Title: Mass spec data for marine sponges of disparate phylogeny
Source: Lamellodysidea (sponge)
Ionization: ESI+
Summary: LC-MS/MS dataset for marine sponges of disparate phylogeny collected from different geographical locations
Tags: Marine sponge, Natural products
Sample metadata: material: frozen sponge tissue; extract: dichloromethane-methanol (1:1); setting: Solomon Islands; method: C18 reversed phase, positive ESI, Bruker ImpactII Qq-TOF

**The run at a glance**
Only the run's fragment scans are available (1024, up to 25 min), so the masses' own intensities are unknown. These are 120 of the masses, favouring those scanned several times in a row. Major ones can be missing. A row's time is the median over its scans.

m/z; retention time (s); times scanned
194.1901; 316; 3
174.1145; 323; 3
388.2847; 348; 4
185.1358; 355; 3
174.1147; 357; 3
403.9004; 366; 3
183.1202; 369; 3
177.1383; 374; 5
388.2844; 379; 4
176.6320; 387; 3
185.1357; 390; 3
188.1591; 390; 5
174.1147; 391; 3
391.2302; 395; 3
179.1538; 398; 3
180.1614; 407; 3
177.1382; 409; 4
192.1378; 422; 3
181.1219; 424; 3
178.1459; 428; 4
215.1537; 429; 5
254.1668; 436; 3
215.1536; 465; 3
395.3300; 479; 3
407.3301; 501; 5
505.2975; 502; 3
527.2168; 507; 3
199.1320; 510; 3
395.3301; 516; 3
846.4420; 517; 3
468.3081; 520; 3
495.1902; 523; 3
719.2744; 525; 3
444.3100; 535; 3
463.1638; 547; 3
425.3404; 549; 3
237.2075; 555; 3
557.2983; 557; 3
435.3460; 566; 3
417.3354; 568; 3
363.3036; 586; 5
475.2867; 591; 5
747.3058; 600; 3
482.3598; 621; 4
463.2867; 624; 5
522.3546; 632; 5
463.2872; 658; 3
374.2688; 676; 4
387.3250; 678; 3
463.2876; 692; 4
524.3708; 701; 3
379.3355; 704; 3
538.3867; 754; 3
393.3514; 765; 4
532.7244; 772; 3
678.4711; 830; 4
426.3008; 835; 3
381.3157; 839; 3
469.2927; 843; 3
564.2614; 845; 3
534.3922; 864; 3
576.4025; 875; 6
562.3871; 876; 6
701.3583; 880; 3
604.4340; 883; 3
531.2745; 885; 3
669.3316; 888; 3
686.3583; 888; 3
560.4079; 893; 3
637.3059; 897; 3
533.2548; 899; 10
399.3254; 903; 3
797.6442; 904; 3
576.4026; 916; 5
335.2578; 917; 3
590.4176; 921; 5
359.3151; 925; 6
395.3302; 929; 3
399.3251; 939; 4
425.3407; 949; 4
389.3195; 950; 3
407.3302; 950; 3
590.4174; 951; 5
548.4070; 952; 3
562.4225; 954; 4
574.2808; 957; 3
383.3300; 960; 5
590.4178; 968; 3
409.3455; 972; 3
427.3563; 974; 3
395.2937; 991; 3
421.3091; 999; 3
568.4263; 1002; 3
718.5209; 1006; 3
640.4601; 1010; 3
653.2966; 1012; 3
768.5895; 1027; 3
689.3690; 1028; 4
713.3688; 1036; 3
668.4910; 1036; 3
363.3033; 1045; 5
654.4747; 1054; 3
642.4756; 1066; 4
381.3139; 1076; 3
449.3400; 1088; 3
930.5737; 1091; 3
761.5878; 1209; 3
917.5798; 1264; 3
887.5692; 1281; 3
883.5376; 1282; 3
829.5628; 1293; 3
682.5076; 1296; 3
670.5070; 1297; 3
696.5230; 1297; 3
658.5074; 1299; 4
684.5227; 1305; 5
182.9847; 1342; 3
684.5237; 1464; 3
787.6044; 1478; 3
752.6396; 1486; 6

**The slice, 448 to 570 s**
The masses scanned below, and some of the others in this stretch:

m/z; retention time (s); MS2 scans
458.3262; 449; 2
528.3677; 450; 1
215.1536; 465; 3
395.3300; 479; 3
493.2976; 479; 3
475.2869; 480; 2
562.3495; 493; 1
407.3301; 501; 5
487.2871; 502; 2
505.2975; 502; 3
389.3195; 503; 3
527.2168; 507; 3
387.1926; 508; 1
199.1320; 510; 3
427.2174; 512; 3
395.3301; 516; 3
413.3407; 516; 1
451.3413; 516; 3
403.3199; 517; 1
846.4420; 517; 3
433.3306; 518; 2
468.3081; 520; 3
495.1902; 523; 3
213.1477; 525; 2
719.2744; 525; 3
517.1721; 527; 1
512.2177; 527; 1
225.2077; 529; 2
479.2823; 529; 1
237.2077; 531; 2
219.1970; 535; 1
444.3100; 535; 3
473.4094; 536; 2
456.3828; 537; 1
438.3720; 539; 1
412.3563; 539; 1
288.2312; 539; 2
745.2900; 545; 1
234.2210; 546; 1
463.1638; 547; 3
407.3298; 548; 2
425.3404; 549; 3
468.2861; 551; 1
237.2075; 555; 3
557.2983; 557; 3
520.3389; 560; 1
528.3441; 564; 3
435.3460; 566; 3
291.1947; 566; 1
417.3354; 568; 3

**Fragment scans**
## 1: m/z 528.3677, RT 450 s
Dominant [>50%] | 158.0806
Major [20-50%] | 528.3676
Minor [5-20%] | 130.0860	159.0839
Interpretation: Best ion formula, uncertain: C32H50NO5+. Confidence 0.59.
Peaks:
130.0860: C6H12NO2+
158.0806: C7H12NO3+
528.3676: C32H50NO5+ precursor
Possible structures for C32H49NO5 [M+H]+ (probability):
CC1C(NC=O)CC1C(=O)OC1CCC2(C)C(CCC3(C)C4CCC5(C(=O)O)CCCC5C4CCC23)C1C: 0.27
other: 0.73

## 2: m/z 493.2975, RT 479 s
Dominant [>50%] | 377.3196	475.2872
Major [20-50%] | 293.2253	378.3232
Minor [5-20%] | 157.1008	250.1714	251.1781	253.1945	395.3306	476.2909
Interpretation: Losses from the precursor: H2O to 475.2872. Fragments with one fitting formula: 157.1008 C12H13+.

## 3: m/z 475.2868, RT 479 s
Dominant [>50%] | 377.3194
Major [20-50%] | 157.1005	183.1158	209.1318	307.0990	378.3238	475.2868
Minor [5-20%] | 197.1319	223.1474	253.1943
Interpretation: Formula candidates: C28H43O4S+, score 0.77. Assuming C28H43O4S+: assigned ions: 377.3194 C28H41+, 307.0990 C16H19O4S+, 253.1943 C19H25+, 223.1474 C17H19+, 209.1318 C16H17+, 197.1319 C15H17+, 183.1158 C14H15+, 157.1005 C12H13+.

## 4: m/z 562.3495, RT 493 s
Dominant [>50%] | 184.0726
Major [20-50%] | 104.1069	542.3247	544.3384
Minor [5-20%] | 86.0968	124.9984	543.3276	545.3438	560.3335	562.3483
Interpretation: Likely the lipid PC 20:2 (C28H52NO8P, [M+H]+). Confidence 0.79.
Peaks:
86.0968: C5H12N+
104.1069: C5H14NO+
184.0726: C5H15NO4P+
544.3384: C28H51NO7P+ (H2O lost)
562.3483: C28H53NO8P+ precursor

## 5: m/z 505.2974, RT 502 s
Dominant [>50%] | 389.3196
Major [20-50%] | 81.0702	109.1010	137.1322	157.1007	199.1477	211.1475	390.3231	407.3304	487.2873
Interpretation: Losses from the precursor: H2O to 487.2873. Fragments with one fitting formula: 157.1007 C12H13+, 137.1322 C10H17+, 109.1010 C8H13+, 81.0702 C6H9+.

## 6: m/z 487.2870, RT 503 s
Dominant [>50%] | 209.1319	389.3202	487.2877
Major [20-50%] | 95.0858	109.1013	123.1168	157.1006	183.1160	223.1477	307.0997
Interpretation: Fragments with one fitting formula: 157.1006 C12H13+, 123.1168 C9H15+, 109.1013 C8H13+, 95.0858 C7H11+. Formula candidates: C29H43O4S+, score 0.49.

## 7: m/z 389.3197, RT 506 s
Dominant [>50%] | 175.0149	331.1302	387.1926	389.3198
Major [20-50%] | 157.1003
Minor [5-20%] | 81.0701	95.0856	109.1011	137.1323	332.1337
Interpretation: Fragments with one fitting formula: 157.1003 C12H13+, 137.1323 C10H17+, 109.1011 C8H13+, 95.0856 C7H11+, 81.0701 C6H9+.

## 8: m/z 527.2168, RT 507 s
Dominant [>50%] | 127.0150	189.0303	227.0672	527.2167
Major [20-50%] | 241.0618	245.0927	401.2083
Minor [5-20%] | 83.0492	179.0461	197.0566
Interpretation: Likely formula C22H40O10P2 ([M+H]+, ion C22H41O10P2+). Confidence 0.79.
Peaks:
83.0492: C5H7O+
127.0150: C2H8O4P+
179.0461: C6H12O4P+
189.0303: C7H10O4P+
197.0566: C6H14O5P+
227.0672: C7H16O6P+
241.0618: C11H14O4P+
245.0927: C11H18O4P+
401.2083: C20H34O6P+
527.2167: C22H41O10P2+ precursor
Possible structures for C22H40O10P2 [M+H]+ (probability):
COP(=O)(OC)OCC(CO)(CO)COP(=O)(OC)Oc1ccc(C(C)(C)C)cc1C(C)(C)C (in silico): 0.14
other: 0.86

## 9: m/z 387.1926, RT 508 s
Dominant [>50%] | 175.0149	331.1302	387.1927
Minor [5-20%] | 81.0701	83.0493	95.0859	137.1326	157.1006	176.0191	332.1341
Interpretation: Best ion formula, uncertain: C19H32O6P+. Confidence 0.66.
Peaks:
81.0701: C6H9+
83.0493: C5H7O+
95.0859: C7H11+
137.1326: C10H17+
157.1006: C12H13+
175.0149: C6H8O4P+
331.1302: C15H24O6P+ (C4H8 lost)
387.1927: C19H32O6P+ precursor
Possible structures for C19H31O6P [M+H]+ (probability):
CC(C)(C)c1ccc(OP2(=O)OCC(CO)(CO)CO2)c(C(C)(C)C)c1 (in silico): 0.18
other: 0.82

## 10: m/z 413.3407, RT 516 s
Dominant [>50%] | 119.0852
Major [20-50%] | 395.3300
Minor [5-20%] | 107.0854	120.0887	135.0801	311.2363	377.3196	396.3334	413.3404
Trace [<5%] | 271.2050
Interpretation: Best ion formula, uncertain: C28H45O2+. A better scan would help confirm this. Confidence 0.82.
Peaks:
107.0854: C8H11+
119.0852: C9H11+
135.0801: C9H11O+
271.2050: C19H27O+
311.2363: C22H31O+
377.3196: C28H41+ (2 H2O lost)
395.3300: C28H43O+ (H2O lost)
413.3404: C28H45O2+ precursor

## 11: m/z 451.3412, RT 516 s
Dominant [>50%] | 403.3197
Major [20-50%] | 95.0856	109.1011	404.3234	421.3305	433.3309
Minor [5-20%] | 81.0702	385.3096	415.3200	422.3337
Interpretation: The ion is C27H47O5+. Confidence 0.98.
Peaks:
81.0702: C6H9+
95.0856: C7H11+
109.1011: C8H13+
385.3096: C26H41O2+
403.3197: C26H43O3+ (CH4O2 lost)
415.3200: C27H43O3+ (2 H2O lost)
421.3305: C26H45O4+ (CH2O lost)
433.3309: C27H45O4+ (H2O lost)

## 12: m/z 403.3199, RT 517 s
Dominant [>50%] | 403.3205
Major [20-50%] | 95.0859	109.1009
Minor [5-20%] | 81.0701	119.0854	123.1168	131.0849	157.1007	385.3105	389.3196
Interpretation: The ion is C26H43O3+. Confidence 0.95.
Peaks:
81.0701: C6H9+
95.0859: C7H11+
109.1009: C8H13+
119.0854: C9H11+
123.1168: C9H15+
131.0849: C10H11+
157.1007: C12H13+
385.3105: C26H41O2+ (H2O lost)
403.3205: C26H43O3+ precursor

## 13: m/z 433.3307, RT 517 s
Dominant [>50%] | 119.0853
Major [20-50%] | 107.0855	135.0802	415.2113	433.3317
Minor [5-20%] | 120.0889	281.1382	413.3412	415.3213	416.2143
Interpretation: Best ion formula, uncertain: C27H45O4+. Confidence 0.52.
Peaks:
107.0855: C8H11+
119.0853: C9H11+
135.0802: C9H11O+
415.3213: C27H43O3+ (H2O lost)
433.3317: C27H45O4+ precursor

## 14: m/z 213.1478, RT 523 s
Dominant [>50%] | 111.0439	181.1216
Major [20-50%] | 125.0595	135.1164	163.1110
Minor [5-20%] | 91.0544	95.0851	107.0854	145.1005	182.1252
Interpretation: Likely formula C12H20O3 ([M+H]+, ion C12H21O3+). Confidence 0.95.
Peaks:
91.0544: C7H7+
95.0851: C7H11+
107.0854: C8H11+
111.0439: C6H7O2+
125.0595: C7H9O2+ (C5H12O lost)
135.1164: C10H15+ (C2H6O3 lost)
145.1005: C11H13+
163.1110: C11H15O+
181.1216: C11H17O2+ (CH4O lost)
Possible structures for C12H20O3 [M+H]+ (probability):
3-hexylidene-4-methoxy-5-methyloxolan-2-one, CCCCCC=C1C(=O)OC(C)C1OC: 0.06
3-hexan-2-yl-4-(methoxymethyl)-2H-furan-5-one, CCCCC(C)C1=C(COC)C(=O)OC1: 0.04
5-methoxy-3,4-dimethyl-5-pentylfuran-2-one, CCCCCC1(OC)OC(=O)C(C)=C1C: 0.04
other: 0.86

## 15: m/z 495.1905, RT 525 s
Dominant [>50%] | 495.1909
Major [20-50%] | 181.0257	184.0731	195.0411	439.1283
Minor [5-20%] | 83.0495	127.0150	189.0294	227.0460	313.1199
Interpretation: Losses from the precursor: C4H8 to 439.1283. Fragments with one fitting formula: 83.0495 C5H7O+.

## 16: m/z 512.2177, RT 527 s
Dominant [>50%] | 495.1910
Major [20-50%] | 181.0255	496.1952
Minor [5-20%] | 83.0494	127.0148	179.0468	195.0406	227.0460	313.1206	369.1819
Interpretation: Best ion formula, uncertain: C24H31N7O4P+. This ion alone may not settle the call. Confidence 0.63.
Peaks:
83.0494: C5H7O+
127.0148: C2H8O4P+
179.0468: C6H12O4P+
495.1910: C24H28N6O4P+ (NH3 lost)

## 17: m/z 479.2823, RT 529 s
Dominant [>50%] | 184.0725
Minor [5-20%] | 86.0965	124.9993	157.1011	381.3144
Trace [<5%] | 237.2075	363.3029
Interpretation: Fragments with one fitting formula: 157.1011 C12H13+, 86.0965 C5H12N+.

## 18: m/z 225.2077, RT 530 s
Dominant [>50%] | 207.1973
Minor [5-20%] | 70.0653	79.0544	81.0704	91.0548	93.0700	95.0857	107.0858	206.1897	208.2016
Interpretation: Losses from the precursor: H2O to 207.1973. Fragments with one fitting formula: 70.0653 C4H8N+.

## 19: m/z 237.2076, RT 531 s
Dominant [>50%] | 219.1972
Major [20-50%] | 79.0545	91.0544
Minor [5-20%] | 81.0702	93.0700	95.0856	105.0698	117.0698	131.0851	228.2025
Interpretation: Losses from the precursor: H2O to 219.1972.

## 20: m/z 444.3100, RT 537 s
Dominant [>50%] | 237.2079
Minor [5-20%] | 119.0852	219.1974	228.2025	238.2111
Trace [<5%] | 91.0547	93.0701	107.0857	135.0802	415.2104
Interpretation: Fragments with one fitting formula: 119.0852 C9H11+. Formula candidates: C27H42NO4+, score 0.70.

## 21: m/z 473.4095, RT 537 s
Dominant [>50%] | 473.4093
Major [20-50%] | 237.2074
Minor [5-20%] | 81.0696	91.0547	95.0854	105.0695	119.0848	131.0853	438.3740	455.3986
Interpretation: Best ion formula, uncertain: C30H53N2O2+. Confidence 0.67.
Peaks:
81.0696: C6H9+
91.0547: C7H7+
95.0854: C7H11+
105.0695: C8H9+
119.0848: C9H11+
131.0853: C10H11+
438.3740: C30H48NO+ (H2O + NH3 lost)
455.3986: C30H51N2O+ (H2O lost)
473.4093: C30H53N2O2+ precursor

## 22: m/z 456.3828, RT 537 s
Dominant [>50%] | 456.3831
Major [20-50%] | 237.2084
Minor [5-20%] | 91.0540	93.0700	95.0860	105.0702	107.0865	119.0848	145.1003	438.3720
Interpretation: Best ion formula, uncertain: C30H50NO2+. Confidence 0.70.
Peaks:
91.0540: C7H7+
93.0700: C7H9+
95.0860: C7H11+
105.0702: C8H9+
119.0848: C9H11+
145.1003: C11H13+
438.3720: C30H48NO+ (H2O lost)
456.3831: C30H50NO2+ precursor

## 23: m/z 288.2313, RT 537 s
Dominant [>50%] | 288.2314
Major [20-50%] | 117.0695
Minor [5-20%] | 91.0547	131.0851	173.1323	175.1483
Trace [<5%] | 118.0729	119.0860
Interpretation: The ion is C19H30NO+. Confidence 1.00.
Peaks:
91.0547: C7H7+
117.0695: C9H9+
119.0860: C9H11+
131.0851: C10H11+
173.1323: C13H17+
175.1483: C13H19+
288.2314: C19H30NO+ precursor

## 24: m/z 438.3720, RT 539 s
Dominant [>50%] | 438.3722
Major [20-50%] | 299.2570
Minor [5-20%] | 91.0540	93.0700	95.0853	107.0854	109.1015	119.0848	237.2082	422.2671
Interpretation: Likely formula C30H47NO ([M+H]+, ion C30H48NO+). A better scan would help confirm this. Confidence 0.76.
Peaks:
91.0540: C7H7+
93.0700: C7H9+
95.0853: C7H11+
107.0854: C8H11+
109.1015: C8H13+
119.0848: C9H11+
438.3722: C30H48NO+ precursor

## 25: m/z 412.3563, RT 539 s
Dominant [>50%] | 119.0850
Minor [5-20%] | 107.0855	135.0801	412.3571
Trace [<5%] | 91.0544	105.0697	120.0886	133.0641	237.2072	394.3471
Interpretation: The ion is C28H46NO+. Confidence 0.99.
Peaks:
107.0855: C8H11+
119.0850: C9H11+
135.0801: C9H11O+
412.3571: C28H46NO+ precursor

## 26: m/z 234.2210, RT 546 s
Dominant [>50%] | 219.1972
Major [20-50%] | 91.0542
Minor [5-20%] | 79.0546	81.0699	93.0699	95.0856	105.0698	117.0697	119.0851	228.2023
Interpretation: The ion is C16H28N+. Confidence 0.95.
Peaks:
79.0546: C6H7+
81.0699: C6H9+
91.0542: C7H7+
93.0699: C7H9+
95.0856: C7H11+
105.0698: C8H9+
117.0697: C9H9+
119.0851: C9H11+
219.1972: C15H25N+•

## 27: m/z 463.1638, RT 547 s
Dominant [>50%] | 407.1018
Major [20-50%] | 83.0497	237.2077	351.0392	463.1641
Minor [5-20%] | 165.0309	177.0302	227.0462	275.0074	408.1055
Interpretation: Likely formula C20H32O8P2 ([M+H]+, ion C20H33O8P2+). Confidence 0.72.
Peaks:
83.0497: C5H7O+
165.0309: C5H10O4P+
177.0302: C6H10O4P+
227.0462: C10H12O4P+
275.0074: C6H13O8P2+
351.0392: C12H17O8P2+
407.1018: C16H25O8P2+ (C4H8 lost)
463.1641: C20H33O8P2+ precursor
Possible structures for C20H32O8P2 [M+H]+ (probability):
COP1(=O)OCC2(CO1)COP(=O)(Oc1ccc(C(C)(C)C)cc1C(C)(C)C)OC2 (in silico): 0.16
other: 0.84

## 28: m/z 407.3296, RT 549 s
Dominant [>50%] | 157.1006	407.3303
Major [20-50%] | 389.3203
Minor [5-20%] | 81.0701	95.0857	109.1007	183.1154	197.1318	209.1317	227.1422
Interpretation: Best ion formula, uncertain: C29H43O+. Confidence 0.78.
Peaks:
81.0701: C6H9+
95.0857: C7H11+
109.1007: C8H13+
157.1006: C12H13+
197.1318: C15H17+
209.1317: C16H17+
227.1422: C16H19O+
389.3203: C29H41+ (H2O lost)
407.3303: C29H43O+ precursor

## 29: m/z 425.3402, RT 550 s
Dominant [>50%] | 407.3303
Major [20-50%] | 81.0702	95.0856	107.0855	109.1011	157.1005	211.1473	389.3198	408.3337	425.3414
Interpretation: The ion is C29H45O2+. Confidence 1.00. Likely class: Steroids and steroid derivatives.
Peaks:
81.0702: C6H9+
95.0856: C7H11+
107.0855: C8H11+
109.1011: C8H13+
157.1005: C12H13+
211.1473: C16H19+
389.3198: C29H41+ (2 H2O lost)
407.3303: C29H43O+ (H2O lost)
425.3414: C29H45O2+ precursor

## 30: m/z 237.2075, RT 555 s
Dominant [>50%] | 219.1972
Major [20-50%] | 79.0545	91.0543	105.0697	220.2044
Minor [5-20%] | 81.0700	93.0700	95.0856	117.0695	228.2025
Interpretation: Losses from the precursor: H2O to 219.1972.

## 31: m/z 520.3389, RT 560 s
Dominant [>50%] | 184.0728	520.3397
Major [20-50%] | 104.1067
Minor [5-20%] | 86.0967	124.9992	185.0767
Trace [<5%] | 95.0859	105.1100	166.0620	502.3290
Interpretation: lysophosphatidylcholine; LPC 18:2; C26H50NO7P; [M+H]+.
Peaks:
86.0967: C5H12N+
104.1067: C5H14NO+
124.9992: C2H6O4P+
166.0620: C5H13NO3P+
184.0728: C5H15NO4P+
520.3397: C26H51NO7P+ precursor

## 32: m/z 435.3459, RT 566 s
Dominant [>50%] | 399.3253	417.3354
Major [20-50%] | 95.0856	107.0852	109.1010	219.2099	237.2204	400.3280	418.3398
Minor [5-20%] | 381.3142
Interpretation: The ion is C27H47O4+. Confidence 1.00.
Peaks:
95.0856: C7H11+
107.0852: C8H11+
109.1010: C8H13+
219.2099: C16H27+
237.2204: C16H29O+
381.3142: C27H41O+ (3 H2O lost)
399.3253: C27H43O2+ (2 H2O lost)
417.3354: C27H45O3+ (H2O lost)

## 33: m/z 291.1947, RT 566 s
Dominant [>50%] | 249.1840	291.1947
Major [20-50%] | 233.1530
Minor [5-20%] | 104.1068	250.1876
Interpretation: The ion is C18H27O3+. Confidence 0.99.
Peaks:
233.1530: C15H21O2+ (C3H6O lost)
249.1840: C16H25O2+ (C2H2O lost)
291.1947: C18H27O3+ precursor

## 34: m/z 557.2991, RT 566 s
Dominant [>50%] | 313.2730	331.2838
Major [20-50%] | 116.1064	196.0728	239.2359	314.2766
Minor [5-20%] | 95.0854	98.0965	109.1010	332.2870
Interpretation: A weak lead: SQMG 16:0, C25H48O11S, [M+H]+. Confidence 0.62.
Peaks:
95.0854: C7H11+
109.1010: C8H13+
196.0728: C10H12O4+•
239.2359: C16H31O+
313.2730: C19H37O3+
331.2838: C19H39O4+

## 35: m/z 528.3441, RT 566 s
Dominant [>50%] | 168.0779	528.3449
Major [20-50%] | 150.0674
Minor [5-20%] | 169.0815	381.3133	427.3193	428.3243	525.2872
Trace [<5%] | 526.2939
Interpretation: Best ion formula, uncertain: C28H51NO6P+. This ion alone may not settle the call. Confidence 0.80.
Peaks:
168.0779: C5H15NO3P+
528.3449: C28H51NO6P+ precursor

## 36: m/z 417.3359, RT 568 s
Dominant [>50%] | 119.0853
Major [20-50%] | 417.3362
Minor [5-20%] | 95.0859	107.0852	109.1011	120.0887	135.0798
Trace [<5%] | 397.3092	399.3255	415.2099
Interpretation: The ion is C27H45O3+. Confidence 1.00.
Peaks:
95.0859: C7H11+
107.0852: C8H11+
109.1011: C8H13+
119.0853: C9H11+
135.0798: C9H11O+
399.3255: C27H43O2+ (H2O lost)
417.3362: C27H45O3+ precursor

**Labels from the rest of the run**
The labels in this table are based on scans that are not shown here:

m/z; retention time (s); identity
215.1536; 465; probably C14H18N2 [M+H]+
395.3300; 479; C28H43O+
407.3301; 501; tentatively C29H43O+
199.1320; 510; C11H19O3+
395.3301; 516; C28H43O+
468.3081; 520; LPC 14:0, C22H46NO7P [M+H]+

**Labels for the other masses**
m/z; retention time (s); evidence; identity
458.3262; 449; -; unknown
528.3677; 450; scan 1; tentatively C32H50NO5+
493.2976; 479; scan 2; unknown
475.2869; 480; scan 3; unknown
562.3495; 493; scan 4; likely PC 20:2, C28H52NO8P [M+H]+
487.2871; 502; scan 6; unknown
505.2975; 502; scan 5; unknown
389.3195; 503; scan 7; unknown
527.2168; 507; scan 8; probably C22H40O10P2 [M+H]+
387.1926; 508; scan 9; tentatively C19H32O6P+
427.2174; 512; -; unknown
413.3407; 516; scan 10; tentatively C28H45O2+
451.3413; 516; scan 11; C27H47O5+
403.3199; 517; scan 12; C26H43O3+
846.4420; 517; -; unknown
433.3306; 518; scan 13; tentatively C27H45O4+
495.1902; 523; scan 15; unknown
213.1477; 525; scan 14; probably C12H20O3 [M+H]+
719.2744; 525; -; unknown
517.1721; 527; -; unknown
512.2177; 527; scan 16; tentatively C24H31N7O4P+
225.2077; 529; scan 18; unknown
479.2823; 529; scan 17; unknown
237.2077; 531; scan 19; unknown
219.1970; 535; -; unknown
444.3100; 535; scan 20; unknown
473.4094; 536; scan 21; tentatively C30H53N2O2+
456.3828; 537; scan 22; tentatively C30H50NO2+
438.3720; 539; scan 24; probably C30H47NO [M+H]+
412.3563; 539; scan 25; C28H46NO+
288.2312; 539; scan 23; C19H30NO+
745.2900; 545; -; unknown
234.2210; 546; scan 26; C16H28N+
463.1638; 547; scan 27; probably C20H32O8P2 [M+H]+
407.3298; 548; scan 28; tentatively C29H43O+
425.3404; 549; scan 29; C29H45O2+
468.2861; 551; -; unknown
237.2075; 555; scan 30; unknown
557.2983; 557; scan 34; tentatively SQMG 16:0, C25H48O11S [M+H]+
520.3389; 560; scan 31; LPC 18:2, C26H50NO7P [M+H]+
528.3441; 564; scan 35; tentatively C28H51NO6P+
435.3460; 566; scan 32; C27H47O4+
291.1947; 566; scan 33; C18H27O3+
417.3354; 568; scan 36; C27H45O3+